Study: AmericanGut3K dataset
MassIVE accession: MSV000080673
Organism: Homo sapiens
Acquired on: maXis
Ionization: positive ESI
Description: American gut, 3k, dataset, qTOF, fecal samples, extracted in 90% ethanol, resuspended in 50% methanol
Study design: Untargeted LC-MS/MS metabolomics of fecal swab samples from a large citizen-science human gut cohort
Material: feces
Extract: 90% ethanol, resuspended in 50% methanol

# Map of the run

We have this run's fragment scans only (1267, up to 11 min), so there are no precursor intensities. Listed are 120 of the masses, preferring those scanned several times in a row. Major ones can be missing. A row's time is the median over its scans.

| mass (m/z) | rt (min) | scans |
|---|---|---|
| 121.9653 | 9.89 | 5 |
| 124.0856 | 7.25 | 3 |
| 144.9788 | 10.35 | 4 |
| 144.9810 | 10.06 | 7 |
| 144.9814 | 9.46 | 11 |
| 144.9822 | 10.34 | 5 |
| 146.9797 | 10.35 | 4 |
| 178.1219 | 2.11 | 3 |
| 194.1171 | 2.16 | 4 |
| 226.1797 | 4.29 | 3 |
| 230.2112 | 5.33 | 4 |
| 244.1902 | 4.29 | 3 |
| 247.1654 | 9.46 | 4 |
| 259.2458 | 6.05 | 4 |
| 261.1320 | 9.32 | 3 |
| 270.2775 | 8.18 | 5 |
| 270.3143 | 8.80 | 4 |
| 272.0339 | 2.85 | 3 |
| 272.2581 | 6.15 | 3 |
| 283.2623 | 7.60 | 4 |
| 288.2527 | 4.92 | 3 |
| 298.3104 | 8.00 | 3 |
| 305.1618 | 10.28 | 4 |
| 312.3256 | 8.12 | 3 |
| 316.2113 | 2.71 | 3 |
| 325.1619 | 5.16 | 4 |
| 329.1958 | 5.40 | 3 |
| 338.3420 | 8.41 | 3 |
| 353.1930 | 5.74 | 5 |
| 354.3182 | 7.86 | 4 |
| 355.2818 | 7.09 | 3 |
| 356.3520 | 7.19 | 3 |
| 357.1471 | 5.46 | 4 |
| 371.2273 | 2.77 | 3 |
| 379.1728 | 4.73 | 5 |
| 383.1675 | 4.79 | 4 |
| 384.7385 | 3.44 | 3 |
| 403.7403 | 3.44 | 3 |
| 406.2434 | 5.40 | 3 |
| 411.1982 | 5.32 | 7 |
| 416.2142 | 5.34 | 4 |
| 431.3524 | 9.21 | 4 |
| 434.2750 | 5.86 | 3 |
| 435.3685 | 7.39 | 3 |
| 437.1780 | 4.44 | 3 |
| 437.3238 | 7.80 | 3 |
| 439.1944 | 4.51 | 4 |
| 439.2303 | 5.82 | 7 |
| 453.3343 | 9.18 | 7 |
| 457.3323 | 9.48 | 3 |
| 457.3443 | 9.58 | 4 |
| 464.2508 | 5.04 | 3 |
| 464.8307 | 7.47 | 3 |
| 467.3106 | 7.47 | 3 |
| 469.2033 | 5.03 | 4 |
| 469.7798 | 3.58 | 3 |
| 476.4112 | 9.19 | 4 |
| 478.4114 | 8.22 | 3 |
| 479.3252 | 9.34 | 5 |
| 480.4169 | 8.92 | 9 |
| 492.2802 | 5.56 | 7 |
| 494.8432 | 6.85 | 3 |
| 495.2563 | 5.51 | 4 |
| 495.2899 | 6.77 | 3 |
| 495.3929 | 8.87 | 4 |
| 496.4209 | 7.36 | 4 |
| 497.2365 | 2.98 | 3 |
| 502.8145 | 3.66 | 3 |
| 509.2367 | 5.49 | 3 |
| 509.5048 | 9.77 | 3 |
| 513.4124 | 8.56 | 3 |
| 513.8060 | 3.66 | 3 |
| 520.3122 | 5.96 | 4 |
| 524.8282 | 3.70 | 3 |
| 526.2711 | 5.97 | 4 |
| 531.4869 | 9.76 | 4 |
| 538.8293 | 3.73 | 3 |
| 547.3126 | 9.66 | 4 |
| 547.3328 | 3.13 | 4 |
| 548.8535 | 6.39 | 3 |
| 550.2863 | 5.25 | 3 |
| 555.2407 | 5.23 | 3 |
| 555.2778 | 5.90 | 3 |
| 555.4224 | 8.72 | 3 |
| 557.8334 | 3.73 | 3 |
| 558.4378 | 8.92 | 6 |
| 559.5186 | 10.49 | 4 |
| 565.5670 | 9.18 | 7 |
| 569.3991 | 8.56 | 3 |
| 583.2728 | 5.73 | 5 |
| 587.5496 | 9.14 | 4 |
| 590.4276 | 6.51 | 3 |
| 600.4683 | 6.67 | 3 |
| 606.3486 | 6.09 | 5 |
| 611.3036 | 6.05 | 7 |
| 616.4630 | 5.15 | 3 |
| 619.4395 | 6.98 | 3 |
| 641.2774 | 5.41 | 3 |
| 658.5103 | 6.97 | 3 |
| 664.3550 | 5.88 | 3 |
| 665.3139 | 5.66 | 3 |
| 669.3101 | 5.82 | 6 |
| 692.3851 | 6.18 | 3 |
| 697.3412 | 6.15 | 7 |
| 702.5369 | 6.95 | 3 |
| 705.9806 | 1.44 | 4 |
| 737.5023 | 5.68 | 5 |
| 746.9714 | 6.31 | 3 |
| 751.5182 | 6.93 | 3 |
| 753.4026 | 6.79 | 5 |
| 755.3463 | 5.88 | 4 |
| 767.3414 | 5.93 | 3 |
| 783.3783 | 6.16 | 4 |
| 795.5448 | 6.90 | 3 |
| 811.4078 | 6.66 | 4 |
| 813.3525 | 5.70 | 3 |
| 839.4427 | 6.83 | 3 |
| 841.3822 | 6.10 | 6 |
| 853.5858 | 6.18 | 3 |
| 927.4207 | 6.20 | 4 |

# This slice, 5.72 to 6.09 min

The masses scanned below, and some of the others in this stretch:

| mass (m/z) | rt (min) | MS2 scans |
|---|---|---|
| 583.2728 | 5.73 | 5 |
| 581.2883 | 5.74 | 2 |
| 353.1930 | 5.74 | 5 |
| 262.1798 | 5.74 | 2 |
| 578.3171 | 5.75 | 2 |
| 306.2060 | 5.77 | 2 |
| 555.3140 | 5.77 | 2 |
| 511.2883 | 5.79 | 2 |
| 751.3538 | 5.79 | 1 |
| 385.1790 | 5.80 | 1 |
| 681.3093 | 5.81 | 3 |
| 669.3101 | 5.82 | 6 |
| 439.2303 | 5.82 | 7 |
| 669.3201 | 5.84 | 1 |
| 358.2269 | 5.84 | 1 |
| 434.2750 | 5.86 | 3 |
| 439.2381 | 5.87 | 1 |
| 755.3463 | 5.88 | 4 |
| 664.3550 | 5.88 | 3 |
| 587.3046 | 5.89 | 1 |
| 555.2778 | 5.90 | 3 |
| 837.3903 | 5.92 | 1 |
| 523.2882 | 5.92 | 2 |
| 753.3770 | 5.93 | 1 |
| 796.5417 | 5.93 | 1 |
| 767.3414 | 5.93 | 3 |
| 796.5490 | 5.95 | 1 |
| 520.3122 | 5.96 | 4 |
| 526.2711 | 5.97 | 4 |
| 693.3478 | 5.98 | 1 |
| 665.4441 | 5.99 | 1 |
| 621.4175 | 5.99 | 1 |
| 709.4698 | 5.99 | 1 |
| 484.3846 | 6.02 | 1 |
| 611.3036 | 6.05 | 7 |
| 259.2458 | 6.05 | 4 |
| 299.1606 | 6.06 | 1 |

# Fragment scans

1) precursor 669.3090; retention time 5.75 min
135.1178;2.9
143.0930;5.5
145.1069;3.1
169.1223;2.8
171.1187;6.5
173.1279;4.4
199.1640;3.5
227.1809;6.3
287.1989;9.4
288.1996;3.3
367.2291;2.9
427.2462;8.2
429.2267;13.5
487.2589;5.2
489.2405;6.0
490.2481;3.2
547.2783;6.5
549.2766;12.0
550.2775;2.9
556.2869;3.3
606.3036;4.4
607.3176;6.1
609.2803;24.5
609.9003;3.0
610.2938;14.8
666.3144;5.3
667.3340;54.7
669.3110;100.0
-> Ion formula probably C31H50NaO14+. This scan alone may not settle the call.

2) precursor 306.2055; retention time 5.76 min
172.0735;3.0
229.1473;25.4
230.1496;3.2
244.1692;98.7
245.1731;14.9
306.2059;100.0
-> C18H28NO3+; most likely C18H27NO3 as [M+H]+. No structure assigned. This scan alone may not settle the call.
Ranked candidates for C18H27NO3 [M+H]+:
- Droxypropine, CCC(=O)C1(c2ccccc2)CCN(CCOCCO)CC1 (0.42)
- something else (0.58)
Peak assignments:
- 244.1692 C16H22NO+ (loss of C2H6O2)
- 306.2059 C18H28NO3+ precursor

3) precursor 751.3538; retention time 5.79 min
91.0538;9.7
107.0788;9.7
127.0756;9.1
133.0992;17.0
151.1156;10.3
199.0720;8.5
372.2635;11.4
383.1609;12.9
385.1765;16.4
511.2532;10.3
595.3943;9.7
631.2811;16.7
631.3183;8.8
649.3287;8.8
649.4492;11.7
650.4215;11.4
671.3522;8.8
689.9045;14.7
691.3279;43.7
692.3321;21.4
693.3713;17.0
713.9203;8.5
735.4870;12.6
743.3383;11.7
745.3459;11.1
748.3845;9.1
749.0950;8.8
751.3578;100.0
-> Small ions: 127.0756 C7H11O2+, 91.0538 C7H7+.

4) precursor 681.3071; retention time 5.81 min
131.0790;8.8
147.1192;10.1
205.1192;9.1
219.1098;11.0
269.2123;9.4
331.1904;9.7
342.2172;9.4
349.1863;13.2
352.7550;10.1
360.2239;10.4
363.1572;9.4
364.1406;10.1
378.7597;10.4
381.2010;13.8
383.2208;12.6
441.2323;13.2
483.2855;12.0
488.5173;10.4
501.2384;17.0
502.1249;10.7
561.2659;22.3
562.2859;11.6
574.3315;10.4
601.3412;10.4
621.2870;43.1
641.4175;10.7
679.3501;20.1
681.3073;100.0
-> Ion formula probably C32H50NaO14+. This scan alone may not settle the call.
Peak assignments:
- 205.1192 C11H18NaO2+
- 269.2123 C16H29O3+
- 331.1904 C20H27O4+
- 349.1863 C16H29O8+
- 381.2010 C22H30NaO4+
- 441.2323 C19H37O11+
- 502.1249 C19H27NaO14+•
- 574.3315 C29H50O11+•
- 621.2870 C30H46NaO12+ (loss of C2H4O2)
- 681.3073 C32H50NaO14+ precursor

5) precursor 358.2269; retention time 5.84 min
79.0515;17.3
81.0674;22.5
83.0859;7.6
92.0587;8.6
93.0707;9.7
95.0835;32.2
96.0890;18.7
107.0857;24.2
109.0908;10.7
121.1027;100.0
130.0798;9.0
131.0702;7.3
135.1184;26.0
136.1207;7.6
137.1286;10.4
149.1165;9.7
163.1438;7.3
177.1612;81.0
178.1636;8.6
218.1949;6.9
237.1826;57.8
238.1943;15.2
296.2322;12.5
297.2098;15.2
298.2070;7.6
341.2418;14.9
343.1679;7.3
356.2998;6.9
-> Small ions: 149.1165 C7H17O3+, 107.0857 C8H11+, 93.0707 C7H9+, 83.0859 C6H11+.

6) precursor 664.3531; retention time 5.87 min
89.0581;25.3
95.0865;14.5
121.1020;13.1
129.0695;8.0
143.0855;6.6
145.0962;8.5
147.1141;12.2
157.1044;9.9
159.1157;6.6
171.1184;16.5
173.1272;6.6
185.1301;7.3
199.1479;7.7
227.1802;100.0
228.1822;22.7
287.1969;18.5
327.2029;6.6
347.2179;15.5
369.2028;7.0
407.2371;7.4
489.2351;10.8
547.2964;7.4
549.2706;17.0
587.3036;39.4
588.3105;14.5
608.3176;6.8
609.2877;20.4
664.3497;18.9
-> Ion formula probably C31H54NO14+. Another ion of the same compound would help confirm this.
Peak assignments:
- 129.0695 C10H9+
- 143.0855 C11H11+
- 159.1157 C12H15+
- 199.1479 C15H19+
- 227.1802 C17H23+
- 489.2351 C23H37O11+ (loss of C8H17NO3)
- 547.2964 C23H47O14+ (loss of C8H7N)
- 549.2706 C29H41O10+
- 587.3036 C29H47O12+ (loss of C2H7NO2)
- 588.3105 C29H48O12+•
- 664.3497 C31H54NO14+ precursor

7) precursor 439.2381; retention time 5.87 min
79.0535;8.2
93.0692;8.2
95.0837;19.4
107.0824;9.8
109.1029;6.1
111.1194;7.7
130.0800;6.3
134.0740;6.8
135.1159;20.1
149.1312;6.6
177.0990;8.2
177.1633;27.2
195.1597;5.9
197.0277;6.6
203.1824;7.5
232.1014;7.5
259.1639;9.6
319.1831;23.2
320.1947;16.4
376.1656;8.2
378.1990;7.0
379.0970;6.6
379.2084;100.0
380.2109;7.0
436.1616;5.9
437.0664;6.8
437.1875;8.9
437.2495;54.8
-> Small ions: 135.1159 C10H15+, 93.0692 C7H9+, 79.0535 C6H7+.

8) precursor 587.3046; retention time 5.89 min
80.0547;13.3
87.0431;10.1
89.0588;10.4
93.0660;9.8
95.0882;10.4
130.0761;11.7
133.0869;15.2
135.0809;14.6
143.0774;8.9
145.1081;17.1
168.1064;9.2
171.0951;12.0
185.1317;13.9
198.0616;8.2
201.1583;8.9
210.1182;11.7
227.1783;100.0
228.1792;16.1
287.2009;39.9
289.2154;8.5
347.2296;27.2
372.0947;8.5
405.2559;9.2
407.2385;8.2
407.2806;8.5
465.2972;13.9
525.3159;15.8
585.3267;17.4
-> Ion formula probably C29H47O12+. This scan alone may not settle the call.
Peak assignments:
- 87.0431 C4H7O2+
- 89.0588 C4H9O2+
- 135.0809 C9H11O+
- 185.1317 C14H17+
- 227.1783 C17H23+
- 287.2009 C19H27O2+
- 289.2154 C19H29O2+
- 407.2806 C24H39O5+ (loss of C5H8O7)

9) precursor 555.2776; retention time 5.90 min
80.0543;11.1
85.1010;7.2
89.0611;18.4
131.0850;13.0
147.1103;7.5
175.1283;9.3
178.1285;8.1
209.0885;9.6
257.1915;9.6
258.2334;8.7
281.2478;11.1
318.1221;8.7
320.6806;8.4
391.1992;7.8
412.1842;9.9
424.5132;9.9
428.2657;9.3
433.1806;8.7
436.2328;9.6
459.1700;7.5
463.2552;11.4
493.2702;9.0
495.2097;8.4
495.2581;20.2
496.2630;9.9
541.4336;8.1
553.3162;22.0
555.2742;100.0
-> Ion formula probably C26H44NaO11+. This scan alone may not settle the call.

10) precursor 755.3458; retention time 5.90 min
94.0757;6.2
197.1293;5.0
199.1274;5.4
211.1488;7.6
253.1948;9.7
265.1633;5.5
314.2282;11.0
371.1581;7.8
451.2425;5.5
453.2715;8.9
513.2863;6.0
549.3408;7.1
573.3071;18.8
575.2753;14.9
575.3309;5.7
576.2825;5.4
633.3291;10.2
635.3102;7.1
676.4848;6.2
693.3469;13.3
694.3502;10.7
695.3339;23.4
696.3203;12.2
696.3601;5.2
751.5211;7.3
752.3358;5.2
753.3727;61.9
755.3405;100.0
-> Ion formula probably C35H56NaO16+. Another ion of the same compound would help confirm this.

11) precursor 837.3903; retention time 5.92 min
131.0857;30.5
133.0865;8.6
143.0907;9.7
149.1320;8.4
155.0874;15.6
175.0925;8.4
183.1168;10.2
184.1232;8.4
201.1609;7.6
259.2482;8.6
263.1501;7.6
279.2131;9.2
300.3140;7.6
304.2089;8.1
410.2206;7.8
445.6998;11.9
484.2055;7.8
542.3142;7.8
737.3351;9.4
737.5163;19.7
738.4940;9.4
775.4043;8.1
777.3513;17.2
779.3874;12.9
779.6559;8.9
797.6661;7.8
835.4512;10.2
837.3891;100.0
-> Small ions: 149.1320 C11H17+, 133.0865 C6H13O3+, 131.0857 C10H11+.

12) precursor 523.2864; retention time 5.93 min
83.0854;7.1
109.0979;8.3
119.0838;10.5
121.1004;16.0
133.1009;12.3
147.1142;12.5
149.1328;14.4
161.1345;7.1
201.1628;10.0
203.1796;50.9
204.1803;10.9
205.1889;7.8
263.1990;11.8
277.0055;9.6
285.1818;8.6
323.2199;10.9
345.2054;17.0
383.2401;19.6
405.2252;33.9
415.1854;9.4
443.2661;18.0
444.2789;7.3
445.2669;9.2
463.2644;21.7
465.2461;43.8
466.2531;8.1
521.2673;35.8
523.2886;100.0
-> C26H44NaO9+; most likely C26H44O9 as [M+Na]+. No structure assigned.
Peak assignments:
- 83.0854 C6H11+
- 121.1004 C9H13+
- 133.1009 C10H13+
- 149.1328 C11H17+
- 201.1628 C15H21+
- 203.1796 C15H23+
- 285.1818 C17H26NaO2+
- 463.2644 C24H40NaO7+ (loss of C2H4O2)
- 523.2886 C26H44NaO9+ precursor

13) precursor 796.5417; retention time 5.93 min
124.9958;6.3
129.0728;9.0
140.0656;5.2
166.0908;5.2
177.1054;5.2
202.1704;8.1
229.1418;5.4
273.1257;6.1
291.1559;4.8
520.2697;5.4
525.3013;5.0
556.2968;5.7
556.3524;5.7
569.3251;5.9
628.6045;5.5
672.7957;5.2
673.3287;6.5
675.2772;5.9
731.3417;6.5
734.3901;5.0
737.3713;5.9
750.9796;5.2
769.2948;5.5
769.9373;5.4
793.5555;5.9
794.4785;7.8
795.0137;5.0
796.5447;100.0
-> Ion formula probably C42H80NNaO9P+. Another ion of the same compound would help confirm this.

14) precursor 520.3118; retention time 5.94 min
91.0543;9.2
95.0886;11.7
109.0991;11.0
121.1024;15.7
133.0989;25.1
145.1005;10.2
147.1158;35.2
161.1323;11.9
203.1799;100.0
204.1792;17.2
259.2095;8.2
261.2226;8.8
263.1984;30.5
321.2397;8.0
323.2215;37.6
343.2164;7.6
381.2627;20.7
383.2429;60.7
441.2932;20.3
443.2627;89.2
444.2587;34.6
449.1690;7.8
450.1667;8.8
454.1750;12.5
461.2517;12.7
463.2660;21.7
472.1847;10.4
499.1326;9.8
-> Ion formula probably C25H46NO10+. This scan alone may not settle the call.
Peak assignments:
- 91.0543 C7H7+
- 145.1005 C11H13+
- 147.1158 C11H15+
- 161.1323 C12H17+
- 203.1799 C15H23+
- 263.1984 C17H27O2+
- 321.2397 C20H33O3+ (loss of C5H13NO7)
- 323.2215 C19H31O4+ (loss of C6H15NO6)
- 381.2627 C22H37O5+ (loss of C3H9NO5)
- 383.2429 C21H35O6+ (loss of C4H11NO4)
- 443.2627 C23H39O8+ (loss of C2H7NO2)
- 444.2587 C22H38NO8+ (loss of C3H8O2)

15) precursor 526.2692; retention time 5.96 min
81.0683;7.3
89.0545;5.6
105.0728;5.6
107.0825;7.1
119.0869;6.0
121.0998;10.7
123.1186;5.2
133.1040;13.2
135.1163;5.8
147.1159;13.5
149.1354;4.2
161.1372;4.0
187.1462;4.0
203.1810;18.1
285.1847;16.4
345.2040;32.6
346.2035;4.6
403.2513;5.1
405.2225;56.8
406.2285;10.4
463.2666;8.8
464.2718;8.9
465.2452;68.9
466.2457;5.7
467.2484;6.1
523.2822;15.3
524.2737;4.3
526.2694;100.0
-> Small ions: 147.1159 C11H15+, 135.1163 C10H15+.

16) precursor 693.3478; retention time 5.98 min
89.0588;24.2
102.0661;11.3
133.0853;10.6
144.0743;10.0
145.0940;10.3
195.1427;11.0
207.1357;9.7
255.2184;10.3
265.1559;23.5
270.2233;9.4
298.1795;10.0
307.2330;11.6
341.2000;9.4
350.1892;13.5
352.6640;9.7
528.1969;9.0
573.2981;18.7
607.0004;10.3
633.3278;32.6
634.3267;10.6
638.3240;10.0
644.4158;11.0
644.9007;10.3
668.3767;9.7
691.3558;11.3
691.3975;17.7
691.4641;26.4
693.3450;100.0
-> Mass differences fit C2H4O2 to 633.3278. Small ions: 89.0588 C4H9O2+.

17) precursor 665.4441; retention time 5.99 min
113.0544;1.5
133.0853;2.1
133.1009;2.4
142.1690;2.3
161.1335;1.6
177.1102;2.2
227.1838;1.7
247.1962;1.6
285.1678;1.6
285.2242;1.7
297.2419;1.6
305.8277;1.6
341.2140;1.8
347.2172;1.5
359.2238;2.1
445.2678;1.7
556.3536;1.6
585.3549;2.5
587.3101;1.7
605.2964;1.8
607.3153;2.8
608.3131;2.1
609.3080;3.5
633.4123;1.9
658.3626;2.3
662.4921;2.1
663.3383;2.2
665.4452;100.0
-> Ion formula probably C32H66NaO12+. Another ion of the same compound would help confirm this.

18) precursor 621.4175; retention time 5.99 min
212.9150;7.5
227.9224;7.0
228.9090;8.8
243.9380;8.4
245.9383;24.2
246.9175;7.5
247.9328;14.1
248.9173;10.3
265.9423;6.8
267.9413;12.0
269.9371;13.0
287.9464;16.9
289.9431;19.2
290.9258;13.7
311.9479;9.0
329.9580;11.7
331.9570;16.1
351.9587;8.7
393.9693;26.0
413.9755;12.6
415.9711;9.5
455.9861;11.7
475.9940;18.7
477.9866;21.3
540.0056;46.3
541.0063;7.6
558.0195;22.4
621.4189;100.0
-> Ion formula probably C30H62NaO11+. Another ion of the same compound would help confirm this. Some main peaks are unassigned, so the spectrum may be mixed.

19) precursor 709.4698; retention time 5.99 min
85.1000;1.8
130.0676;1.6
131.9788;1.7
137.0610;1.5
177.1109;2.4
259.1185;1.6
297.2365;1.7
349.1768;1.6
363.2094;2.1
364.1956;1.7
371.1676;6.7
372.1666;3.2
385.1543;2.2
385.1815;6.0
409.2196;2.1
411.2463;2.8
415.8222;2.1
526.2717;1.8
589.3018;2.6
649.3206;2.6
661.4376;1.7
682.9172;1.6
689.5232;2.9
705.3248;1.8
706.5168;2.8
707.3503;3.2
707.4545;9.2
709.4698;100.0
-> Ion formula probably C34H70NaO13+. Another ion of the same compound would help confirm this.

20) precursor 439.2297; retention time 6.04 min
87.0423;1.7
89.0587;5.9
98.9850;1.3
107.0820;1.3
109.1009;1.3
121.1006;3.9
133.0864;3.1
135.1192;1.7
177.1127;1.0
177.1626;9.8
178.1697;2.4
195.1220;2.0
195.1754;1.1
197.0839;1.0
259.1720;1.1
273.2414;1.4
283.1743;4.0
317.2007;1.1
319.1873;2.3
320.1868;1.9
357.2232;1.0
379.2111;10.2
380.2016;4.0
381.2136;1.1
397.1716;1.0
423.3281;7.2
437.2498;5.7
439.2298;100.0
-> C21H36NaO8+; most likely C21H36O8 as [M+Na]+. No structure assigned.
Peak assignments:
- 89.0587 C4H9O2+
- 109.1009 C8H13+
- 121.1006 C9H13+
- 133.0864 C6H13O3+
- 177.1127 C8H17O4+
- 177.1626 C13H21+
- 195.1220 C8H19O5+
- 273.2414 C16H33O3+ (loss of C5H3NaO5)
- 283.1743 C12H27O7+ (loss of C9H9NaO)
- 319.1873 C17H28NaO4+ (loss of C4H8O4)
- 357.2232 C17H34NaO6+ (loss of C4H2O2)
- 379.2111 C21H31O6+
- 439.2298 C21H36NaO8+ precursor

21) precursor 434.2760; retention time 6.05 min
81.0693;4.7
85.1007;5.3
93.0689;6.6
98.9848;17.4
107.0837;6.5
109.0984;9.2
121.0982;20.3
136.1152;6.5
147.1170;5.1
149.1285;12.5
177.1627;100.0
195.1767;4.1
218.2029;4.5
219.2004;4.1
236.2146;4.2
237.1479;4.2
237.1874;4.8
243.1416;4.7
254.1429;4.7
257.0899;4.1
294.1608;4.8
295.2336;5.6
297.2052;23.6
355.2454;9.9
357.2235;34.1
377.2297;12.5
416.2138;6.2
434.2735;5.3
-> Comes out with scan 20, and the two masses fit one molecule, C21H36O8, as [M+Na]+ there and [M+NH4]+ here. That would make the ion C21H40NO8+.
Peak assignments:
- 81.0693 C6H9+
- 85.1007 C6H13+
- 93.0689 C7H9+
- 147.1170 C11H15+
- 177.1627 C13H21+
- 237.1479 C14H21O3+
- 297.2052 C17H29O4+ (loss of C4H11NO4)
- 355.2454 C20H35O5+ (loss of CH5NO3)
- 434.2735 C21H40NO8+ precursor

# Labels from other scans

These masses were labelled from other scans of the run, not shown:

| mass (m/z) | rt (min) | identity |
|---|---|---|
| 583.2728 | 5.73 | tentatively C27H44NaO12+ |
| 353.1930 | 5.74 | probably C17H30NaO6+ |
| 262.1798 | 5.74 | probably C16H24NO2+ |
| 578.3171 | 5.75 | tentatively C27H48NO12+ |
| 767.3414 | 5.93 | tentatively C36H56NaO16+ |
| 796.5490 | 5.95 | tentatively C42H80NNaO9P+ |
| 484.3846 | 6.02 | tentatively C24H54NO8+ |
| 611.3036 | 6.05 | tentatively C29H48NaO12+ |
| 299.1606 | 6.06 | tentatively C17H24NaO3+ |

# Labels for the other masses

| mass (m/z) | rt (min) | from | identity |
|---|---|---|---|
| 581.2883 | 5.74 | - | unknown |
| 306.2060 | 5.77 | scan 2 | probably C18H27NO3 [M+H]+ |
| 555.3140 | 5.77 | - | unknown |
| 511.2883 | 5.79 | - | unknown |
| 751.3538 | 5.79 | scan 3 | unknown |
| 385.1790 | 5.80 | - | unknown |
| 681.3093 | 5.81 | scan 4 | tentatively C32H50NaO14+ |
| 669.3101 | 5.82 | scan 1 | tentatively C31H50NaO14+ |
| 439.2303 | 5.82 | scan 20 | probably C21H36O8 [M+Na]+ |
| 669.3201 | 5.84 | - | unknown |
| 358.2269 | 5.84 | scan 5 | unknown |
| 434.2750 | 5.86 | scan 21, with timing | probably [M+NH4]+ of the molecule that gives 439.2303 (C21H36O8) |
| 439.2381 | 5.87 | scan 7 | unknown |
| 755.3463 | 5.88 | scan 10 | tentatively C35H56NaO16+ |
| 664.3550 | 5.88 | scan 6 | tentatively C31H54NO14+ |
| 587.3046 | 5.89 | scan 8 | tentatively C29H47O12+ |
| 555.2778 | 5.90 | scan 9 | tentatively C26H44NaO11+ |
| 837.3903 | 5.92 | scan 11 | unknown |
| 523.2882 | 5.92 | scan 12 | probably C26H44O9 [M+Na]+ |
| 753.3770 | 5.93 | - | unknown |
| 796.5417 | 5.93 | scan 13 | tentatively C42H80NNaO9P+ |
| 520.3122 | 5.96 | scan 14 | tentatively C25H46NO10+ |
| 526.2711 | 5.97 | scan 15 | unknown |
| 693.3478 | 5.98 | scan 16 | unknown |
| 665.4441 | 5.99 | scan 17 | tentatively C32H66NaO12+ |
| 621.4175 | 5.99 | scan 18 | tentatively C30H62NaO11+ (the spectrum may be mixed) |
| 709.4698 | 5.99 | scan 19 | tentatively C34H70NaO13+ |
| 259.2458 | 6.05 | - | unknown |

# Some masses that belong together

- At 5.82 min, 2 masses probably come from one molecule, C21H36O8: 439.2303 [M+Na]+ and 434.2750 [M+NH4]+.